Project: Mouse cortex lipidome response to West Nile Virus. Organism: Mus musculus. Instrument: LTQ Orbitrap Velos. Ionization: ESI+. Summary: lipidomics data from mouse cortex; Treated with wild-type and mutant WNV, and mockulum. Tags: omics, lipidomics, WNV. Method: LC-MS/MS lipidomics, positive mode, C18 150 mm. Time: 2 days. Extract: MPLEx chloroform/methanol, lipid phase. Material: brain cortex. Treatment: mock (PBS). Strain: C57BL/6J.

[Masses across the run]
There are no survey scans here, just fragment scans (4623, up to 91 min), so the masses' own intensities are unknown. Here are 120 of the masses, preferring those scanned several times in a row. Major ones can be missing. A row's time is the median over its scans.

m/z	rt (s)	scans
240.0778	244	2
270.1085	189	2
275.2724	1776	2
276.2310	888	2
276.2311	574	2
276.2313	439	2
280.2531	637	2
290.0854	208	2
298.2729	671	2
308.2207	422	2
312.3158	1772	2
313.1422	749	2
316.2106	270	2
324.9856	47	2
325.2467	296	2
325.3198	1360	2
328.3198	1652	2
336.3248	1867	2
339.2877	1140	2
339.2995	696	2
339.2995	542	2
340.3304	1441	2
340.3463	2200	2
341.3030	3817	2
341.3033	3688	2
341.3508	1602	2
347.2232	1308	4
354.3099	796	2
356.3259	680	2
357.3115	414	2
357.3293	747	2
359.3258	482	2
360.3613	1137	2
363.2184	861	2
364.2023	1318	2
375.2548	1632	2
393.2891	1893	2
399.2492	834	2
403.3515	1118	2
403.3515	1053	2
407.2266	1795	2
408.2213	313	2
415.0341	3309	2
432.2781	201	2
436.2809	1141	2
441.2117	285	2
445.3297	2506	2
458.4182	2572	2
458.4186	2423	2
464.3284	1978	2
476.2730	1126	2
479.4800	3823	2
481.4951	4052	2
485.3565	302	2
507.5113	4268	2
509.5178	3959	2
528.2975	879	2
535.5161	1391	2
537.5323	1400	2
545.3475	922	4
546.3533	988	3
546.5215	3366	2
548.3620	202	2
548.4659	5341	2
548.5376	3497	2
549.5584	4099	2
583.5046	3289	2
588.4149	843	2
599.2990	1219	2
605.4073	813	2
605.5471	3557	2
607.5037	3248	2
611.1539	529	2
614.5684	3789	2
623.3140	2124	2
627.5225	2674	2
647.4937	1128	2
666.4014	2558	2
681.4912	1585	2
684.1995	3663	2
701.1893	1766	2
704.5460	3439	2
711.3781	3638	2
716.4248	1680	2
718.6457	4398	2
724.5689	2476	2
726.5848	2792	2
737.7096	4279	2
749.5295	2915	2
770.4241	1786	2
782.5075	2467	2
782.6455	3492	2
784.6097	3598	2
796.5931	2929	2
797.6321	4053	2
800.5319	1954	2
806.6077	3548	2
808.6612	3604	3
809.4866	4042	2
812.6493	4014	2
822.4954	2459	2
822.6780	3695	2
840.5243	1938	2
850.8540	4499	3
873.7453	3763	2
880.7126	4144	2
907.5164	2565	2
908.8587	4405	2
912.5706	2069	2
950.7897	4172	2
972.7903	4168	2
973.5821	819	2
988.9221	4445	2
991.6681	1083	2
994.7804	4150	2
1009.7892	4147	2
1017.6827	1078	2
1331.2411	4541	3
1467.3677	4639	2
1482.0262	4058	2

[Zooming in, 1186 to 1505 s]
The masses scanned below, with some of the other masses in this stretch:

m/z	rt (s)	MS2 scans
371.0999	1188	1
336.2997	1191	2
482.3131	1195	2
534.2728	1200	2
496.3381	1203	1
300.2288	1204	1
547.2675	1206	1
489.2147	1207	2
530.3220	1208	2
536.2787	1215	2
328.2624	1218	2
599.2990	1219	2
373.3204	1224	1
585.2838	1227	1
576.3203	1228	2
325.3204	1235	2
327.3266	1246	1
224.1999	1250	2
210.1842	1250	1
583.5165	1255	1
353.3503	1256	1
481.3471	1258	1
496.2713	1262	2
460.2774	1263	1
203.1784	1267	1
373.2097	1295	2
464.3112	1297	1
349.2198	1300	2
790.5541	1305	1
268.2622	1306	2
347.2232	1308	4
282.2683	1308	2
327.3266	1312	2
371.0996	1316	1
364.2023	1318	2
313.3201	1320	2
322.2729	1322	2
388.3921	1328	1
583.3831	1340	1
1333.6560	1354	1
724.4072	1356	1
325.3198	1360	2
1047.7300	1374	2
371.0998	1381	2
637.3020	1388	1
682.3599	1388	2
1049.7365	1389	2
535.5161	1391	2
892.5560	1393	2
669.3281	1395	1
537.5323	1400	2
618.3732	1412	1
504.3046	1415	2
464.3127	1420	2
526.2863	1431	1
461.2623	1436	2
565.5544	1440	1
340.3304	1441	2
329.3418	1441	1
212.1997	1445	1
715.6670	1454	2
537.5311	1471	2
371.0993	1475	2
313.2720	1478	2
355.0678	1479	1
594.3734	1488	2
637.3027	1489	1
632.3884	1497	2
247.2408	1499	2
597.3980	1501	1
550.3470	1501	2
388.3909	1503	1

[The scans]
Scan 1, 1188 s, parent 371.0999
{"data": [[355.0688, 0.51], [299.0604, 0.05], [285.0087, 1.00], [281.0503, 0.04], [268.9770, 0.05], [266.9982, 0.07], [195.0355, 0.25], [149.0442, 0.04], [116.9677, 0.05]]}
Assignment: Likely siloxane background ion. Estimated probability 0.95.

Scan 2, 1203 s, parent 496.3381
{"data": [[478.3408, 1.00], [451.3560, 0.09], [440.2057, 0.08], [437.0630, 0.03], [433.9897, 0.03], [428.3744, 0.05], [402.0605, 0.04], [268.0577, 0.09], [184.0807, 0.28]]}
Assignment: Tentative composition C24H51NO7P+. Some main peaks are unassigned, so the spectrum may be mixed.

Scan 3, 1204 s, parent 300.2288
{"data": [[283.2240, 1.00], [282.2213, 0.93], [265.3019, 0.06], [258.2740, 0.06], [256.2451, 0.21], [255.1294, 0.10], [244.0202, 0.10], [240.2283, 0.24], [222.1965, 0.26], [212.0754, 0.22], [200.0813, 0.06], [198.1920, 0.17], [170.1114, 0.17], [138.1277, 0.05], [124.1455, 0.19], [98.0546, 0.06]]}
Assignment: Composition C18H31NNaO+; not identified further. This ion alone may not settle the call.

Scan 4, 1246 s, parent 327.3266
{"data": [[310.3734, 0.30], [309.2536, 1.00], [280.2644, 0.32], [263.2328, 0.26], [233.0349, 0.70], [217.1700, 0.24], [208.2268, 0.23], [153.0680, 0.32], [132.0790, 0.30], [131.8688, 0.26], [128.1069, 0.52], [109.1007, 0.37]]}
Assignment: Low-mass fragments fit 109.1007 C8H13+.

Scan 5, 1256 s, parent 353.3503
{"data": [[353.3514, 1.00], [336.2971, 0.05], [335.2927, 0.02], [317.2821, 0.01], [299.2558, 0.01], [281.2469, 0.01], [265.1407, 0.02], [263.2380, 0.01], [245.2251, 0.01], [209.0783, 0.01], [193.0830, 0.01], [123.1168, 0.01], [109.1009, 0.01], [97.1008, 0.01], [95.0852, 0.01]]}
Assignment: Low-mass fragments fit 123.1168 C9H15+, 109.1009 C8H13+, 97.1008 C7H13+, 95.0852 C7H11+.

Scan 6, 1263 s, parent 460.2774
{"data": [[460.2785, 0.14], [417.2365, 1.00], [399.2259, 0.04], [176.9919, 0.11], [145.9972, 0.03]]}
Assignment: A weak lead: LPE O-16:1, C21H44NO6P, [M+Na]+. Estimated probability 0.54.
Assigned peaks: 176.9919 C3H7NaO5P+; 417.2365 C19H39NaO6P+ loss of C2H5N; 460.2785 C21H44NNaO6P+ precursor

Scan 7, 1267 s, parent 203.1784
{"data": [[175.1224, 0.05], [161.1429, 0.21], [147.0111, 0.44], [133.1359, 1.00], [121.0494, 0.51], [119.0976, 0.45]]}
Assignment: Composition C15H23+; not identified further. This scan alone may not settle the call. Some main peaks are unassigned, so the spectrum may be mixed.

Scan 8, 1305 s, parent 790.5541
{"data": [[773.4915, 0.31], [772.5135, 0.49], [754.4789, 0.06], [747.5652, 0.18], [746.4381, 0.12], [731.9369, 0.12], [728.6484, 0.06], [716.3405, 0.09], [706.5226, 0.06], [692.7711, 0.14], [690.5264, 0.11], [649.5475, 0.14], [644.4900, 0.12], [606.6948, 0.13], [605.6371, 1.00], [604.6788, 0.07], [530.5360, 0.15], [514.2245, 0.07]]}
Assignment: Tentative composition C42H81NO10P+. This scan alone may not settle the call. Some main peaks are unassigned, so the spectrum may be mixed.

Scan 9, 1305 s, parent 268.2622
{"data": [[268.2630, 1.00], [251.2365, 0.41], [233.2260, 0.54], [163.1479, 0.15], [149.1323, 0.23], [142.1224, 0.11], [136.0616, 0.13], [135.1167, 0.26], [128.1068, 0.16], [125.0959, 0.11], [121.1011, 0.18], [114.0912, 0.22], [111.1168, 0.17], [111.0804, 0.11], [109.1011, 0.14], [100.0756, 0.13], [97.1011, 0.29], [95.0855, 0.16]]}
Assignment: A weak lead: FA 17:1 amide, C17H33NO, [M+H]+. Estimated probability 0.53.
Assigned peaks: 95.0855 C7H11+; 97.1011 C7H13+; 100.0756 C5H10NO+; 109.1011 C8H13+; 111.0804 C7H11O+; 111.1168 C8H15+; 114.0912 C6H12NO+; 121.1011 C9H13+; 125.0959 C8H13O+; 128.1068 C7H14NO+; 135.1167 C10H15+; 142.1224 C8H16NO+; 233.2260 C17H29+ loss of H2O + NH3; 251.2365 C17H31O+ loss of NH3; 268.2630 C17H34NO+ precursor

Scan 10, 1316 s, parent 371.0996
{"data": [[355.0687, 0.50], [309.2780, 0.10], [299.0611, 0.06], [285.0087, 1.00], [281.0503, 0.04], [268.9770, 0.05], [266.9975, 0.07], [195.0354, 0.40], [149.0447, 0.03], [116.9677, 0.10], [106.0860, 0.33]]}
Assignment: Likely siloxane background ion. Estimated probability 0.95.

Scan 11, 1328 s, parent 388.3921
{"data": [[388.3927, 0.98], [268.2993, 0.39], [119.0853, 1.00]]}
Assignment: Likely formula C27H50N ([M]+, ion C27H50N+). Estimated probability 0.83. Class: Benzene and substituted derivatives.
Assigned peaks: 119.0853 C9H11+; 268.2993 C18H38N+; 388.3927 C27H50N+ precursor

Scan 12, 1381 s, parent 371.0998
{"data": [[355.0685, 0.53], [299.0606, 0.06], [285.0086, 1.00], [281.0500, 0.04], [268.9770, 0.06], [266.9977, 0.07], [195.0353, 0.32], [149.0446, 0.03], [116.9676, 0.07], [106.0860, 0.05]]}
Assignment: Likely siloxane background ion. Estimated probability 0.95.

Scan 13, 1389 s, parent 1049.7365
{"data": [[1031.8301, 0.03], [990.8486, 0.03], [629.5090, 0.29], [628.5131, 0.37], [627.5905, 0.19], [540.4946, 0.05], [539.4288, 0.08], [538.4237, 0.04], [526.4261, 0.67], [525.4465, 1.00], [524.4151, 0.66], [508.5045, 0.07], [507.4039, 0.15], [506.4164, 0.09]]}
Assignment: Composition C52H109N2O14P2+; not identified further. The selected precursor is its M+2 isotope peak.

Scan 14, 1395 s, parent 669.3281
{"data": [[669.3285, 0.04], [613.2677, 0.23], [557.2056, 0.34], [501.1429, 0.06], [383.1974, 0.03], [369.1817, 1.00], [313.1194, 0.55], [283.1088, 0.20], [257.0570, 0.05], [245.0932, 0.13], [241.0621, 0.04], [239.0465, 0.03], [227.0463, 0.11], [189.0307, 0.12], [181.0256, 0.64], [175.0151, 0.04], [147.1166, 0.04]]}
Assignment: Formula candidates: C41H46N2NaO5+ 0.14. Precursor loses C4H8 to 613.2677.

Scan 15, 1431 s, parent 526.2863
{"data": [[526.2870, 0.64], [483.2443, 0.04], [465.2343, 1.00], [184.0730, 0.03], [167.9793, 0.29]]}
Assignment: Formula candidates: C27H41N3NaO6+ 0.12.

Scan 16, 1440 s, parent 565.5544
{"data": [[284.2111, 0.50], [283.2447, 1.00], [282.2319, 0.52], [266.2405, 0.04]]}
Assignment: Tentative composition C36H71N2O2+. The selected precursor is its M+2 isotope peak.

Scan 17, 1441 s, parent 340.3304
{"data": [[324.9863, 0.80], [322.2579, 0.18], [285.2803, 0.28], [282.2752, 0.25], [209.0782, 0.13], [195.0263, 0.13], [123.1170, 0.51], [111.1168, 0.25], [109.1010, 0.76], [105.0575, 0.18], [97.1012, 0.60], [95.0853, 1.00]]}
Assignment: Low-mass fragments fit 123.1170 C9H15+, 111.1168 C8H15+, 109.1010 C8H13+, 97.1012 C7H13+, 95.0853 C7H11+.

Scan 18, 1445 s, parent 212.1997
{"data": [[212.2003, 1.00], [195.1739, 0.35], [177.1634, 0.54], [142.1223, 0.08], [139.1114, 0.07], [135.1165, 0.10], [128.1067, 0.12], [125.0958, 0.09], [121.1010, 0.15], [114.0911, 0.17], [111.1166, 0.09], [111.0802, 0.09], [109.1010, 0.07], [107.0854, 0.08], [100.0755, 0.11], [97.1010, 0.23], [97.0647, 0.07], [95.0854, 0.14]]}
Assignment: Composition C13H26NO+; not identified further. Estimated probability 0.99.
Assigned peaks: 95.0854 C7H11+; 97.0647 C6H9O+; 97.1010 C7H13+; 100.0755 C5H10NO+; 107.0854 C8H11+; 109.1010 C8H13+; 111.0802 C7H11O+; 111.1166 C8H15+; 114.0911 C6H12NO+ loss of C7H14; 125.0958 C8H13O+ loss of C5H13N; 128.1067 C7H14NO+ loss of C6H12; 135.1165 C10H15+; 139.1114 C9H15O+ loss of C4H11N; 142.1223 C8H16NO+ loss of C5H10; 177.1634 C13H21+ loss of H2O + NH3; 195.1739 C13H23O+ loss of NH3; 212.2003 C13H26NO+ precursor

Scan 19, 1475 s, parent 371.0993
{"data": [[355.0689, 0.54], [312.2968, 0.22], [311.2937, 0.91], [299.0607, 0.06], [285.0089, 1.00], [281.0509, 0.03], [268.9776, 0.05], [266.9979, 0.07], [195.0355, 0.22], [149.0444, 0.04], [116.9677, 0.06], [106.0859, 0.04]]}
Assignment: Likely siloxane background ion. Estimated probability 0.95.

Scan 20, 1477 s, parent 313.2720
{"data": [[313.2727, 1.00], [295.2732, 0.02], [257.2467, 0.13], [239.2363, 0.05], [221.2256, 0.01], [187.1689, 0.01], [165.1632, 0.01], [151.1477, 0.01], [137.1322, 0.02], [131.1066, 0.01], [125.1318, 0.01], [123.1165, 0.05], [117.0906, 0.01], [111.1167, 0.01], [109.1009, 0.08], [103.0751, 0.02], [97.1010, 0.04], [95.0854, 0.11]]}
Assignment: Composition C19H37O3+; not identified further. Estimated probability 1.00. Class: Glycerolipids.
Assigned peaks: 95.0854 C7H11+; 97.1010 C7H13+; 103.0751 C5H11O2+; 109.1009 C8H13+; 111.1167 C8H15+; 117.0906 C6H13O2+; 123.1165 C9H15+; 125.1318 C9H17+; 131.1066 C7H15O2+; 137.1322 C10H17+; 151.1477 C11H19+; 165.1632 C12H21+; 187.1689 C11H23O2+; 221.2256 C16H29+ loss of C3H8O3; 239.2363 C16H31O+ loss of C3H6O2; 257.2467 C16H33O2+ loss of C3H4O; 313.2727 C19H37O3+ precursor

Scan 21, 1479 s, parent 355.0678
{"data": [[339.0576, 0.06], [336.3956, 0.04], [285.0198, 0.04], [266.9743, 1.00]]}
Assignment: Likely inorganic or metal-containing ion. Estimated probability 0.80.

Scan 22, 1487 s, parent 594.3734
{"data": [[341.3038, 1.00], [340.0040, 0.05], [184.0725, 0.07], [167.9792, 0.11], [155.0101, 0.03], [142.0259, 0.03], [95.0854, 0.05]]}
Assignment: Tentative composition C29H57NO9P+. Estimated probability 0.53.
Assigned peaks: 95.0854 C7H11+; 184.0725 C5H15NO4P+; 341.3038 C21H41O3+

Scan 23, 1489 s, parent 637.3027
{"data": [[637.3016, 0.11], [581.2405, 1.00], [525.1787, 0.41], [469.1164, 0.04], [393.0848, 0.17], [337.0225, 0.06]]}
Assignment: Formula candidates: C29H49O15+ 0.73. Top candidate: [M+H]+ of C29H48O15. Under C29H49O15+: peaks explained: 581.2405 C25H41O15+, 525.1787 C21H33O15+, 469.1164 C17H25O15+, 393.0848 C11H21O15+. Precursor loses C4H8 to 581.2405.

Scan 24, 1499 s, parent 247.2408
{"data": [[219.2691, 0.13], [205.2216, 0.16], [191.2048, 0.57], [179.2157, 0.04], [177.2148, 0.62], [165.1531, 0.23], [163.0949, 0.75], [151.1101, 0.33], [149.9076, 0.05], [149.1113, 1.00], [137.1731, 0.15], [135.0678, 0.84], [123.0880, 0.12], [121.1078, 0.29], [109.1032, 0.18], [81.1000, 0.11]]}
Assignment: Composition C18H31+; not identified further. This scan alone may not settle the call. Some main peaks are unassigned, so the spectrum may be mixed.

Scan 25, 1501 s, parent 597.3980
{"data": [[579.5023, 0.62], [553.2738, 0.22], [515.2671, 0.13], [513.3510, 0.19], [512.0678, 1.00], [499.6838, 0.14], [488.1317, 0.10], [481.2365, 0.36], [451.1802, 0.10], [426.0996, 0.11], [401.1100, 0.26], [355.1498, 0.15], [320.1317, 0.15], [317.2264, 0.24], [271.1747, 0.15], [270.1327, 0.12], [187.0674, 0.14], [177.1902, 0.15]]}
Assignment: Tentative composition C34H53N4O5+. This ion alone may not settle the call.

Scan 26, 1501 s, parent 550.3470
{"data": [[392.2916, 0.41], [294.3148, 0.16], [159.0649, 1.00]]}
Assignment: Tentatively CCCCCCCCCCCCC=COCC(COP(=O)(O)OCCNC(=O)CCCCC)OC(C)=O or a related isomer (C27H52NO8P, [M+H]+). Estimated probability 0.51. Class: Glycerophospholipids.
Assigned peaks: 159.0649 C7H11O4+; 294.3148 C20H40N+; 392.2916 C20H43NO4P+

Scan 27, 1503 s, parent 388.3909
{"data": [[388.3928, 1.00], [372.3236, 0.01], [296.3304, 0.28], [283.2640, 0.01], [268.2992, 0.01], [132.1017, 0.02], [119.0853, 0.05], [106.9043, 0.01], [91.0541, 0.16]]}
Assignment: N-Benzyldimethylstearyl ammonium, CCCCCCCCCCCCCCCCCC[N+](C)(C)Cc1ccccc1 or a close isomer (C27H50N, [M]+). Estimated probability 0.96. Class: Benzene and substituted derivatives.
Assigned peaks: 91.0541 C7H7+; 119.0853 C9H11+; 296.3304 C20H42N+ loss of C7H8; 388.3928 C27H50N+ precursor

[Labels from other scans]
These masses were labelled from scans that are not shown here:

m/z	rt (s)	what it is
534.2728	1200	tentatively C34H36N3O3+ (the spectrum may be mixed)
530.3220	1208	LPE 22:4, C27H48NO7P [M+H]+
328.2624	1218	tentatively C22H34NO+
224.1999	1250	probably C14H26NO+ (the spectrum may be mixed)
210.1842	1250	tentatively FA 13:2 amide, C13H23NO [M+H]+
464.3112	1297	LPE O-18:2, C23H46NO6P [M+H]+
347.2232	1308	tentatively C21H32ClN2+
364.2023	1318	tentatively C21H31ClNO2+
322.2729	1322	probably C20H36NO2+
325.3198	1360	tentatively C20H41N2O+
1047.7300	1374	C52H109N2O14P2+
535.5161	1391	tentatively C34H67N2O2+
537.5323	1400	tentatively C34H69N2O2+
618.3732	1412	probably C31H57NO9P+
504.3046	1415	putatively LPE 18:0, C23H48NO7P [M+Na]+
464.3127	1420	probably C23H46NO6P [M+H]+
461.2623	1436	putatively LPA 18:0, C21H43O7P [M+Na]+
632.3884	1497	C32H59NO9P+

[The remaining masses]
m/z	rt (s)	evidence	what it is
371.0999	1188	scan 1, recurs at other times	probably a siloxane background ion (perhaps background, or a peak's tail)
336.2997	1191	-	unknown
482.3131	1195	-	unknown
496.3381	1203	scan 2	tentatively C24H51NO7P+ (the spectrum may be mixed)
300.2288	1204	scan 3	probably C18H31NNaO+
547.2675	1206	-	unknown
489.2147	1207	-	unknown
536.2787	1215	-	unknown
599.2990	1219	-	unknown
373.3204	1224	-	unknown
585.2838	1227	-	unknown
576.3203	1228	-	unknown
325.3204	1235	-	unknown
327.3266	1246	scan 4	unknown
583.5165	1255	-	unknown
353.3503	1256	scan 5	unknown
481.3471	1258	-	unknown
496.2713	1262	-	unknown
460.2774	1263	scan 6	tentatively LPE O-16:1, C21H44NO6P [M+Na]+
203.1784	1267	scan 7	probably C15H23+ (the spectrum may be mixed)
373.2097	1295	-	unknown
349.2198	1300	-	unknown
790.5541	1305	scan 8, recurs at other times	tentatively C42H81NO10P+ (the spectrum may be mixed) (perhaps background, or a peak's tail)
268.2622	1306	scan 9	tentatively FA 17:1 amide, C17H33NO [M+H]+, usually a lab contaminant
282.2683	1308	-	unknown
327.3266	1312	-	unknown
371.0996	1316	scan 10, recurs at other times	probably a siloxane background ion (perhaps background, or a peak's tail)
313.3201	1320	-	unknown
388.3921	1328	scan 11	probably C27H50N [M]+
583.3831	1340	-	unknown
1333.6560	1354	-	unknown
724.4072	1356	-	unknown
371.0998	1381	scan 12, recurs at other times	probably a siloxane background ion (perhaps background, or a peak's tail)
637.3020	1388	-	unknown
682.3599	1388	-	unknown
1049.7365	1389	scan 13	perhaps an isotope peak of C52H109N2O14P2+
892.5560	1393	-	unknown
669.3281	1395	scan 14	unknown
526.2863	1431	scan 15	unknown
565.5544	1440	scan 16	perhaps an isotope peak of C36H71N2O2+
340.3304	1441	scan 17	unknown
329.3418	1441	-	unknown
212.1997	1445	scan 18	C13H26NO+
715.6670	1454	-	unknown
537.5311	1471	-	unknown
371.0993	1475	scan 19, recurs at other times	probably a siloxane background ion (perhaps background, or a peak's tail)
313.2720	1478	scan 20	C19H37O3+
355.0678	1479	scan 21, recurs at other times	probably an inorganic or metal-containing ion (perhaps background, or a peak's tail)
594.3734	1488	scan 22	tentatively C29H57NO9P+
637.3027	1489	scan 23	unknown
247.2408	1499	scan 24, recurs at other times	probably C18H31+ (the spectrum may be mixed) (perhaps background, or a peak's tail)
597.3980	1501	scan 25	tentatively C34H53N4O5+
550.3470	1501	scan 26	tentatively CCCCCCCCCCCCC=COCC(COP(=O)(O)OCCNC(=O)CCCCC)OC(C)=O or an isomer, C27H52NO8P [M+H]+
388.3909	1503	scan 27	N-Benzyldimethylstearyl ammonium or an isomer, C27H50N [M]+, usually a lab contaminant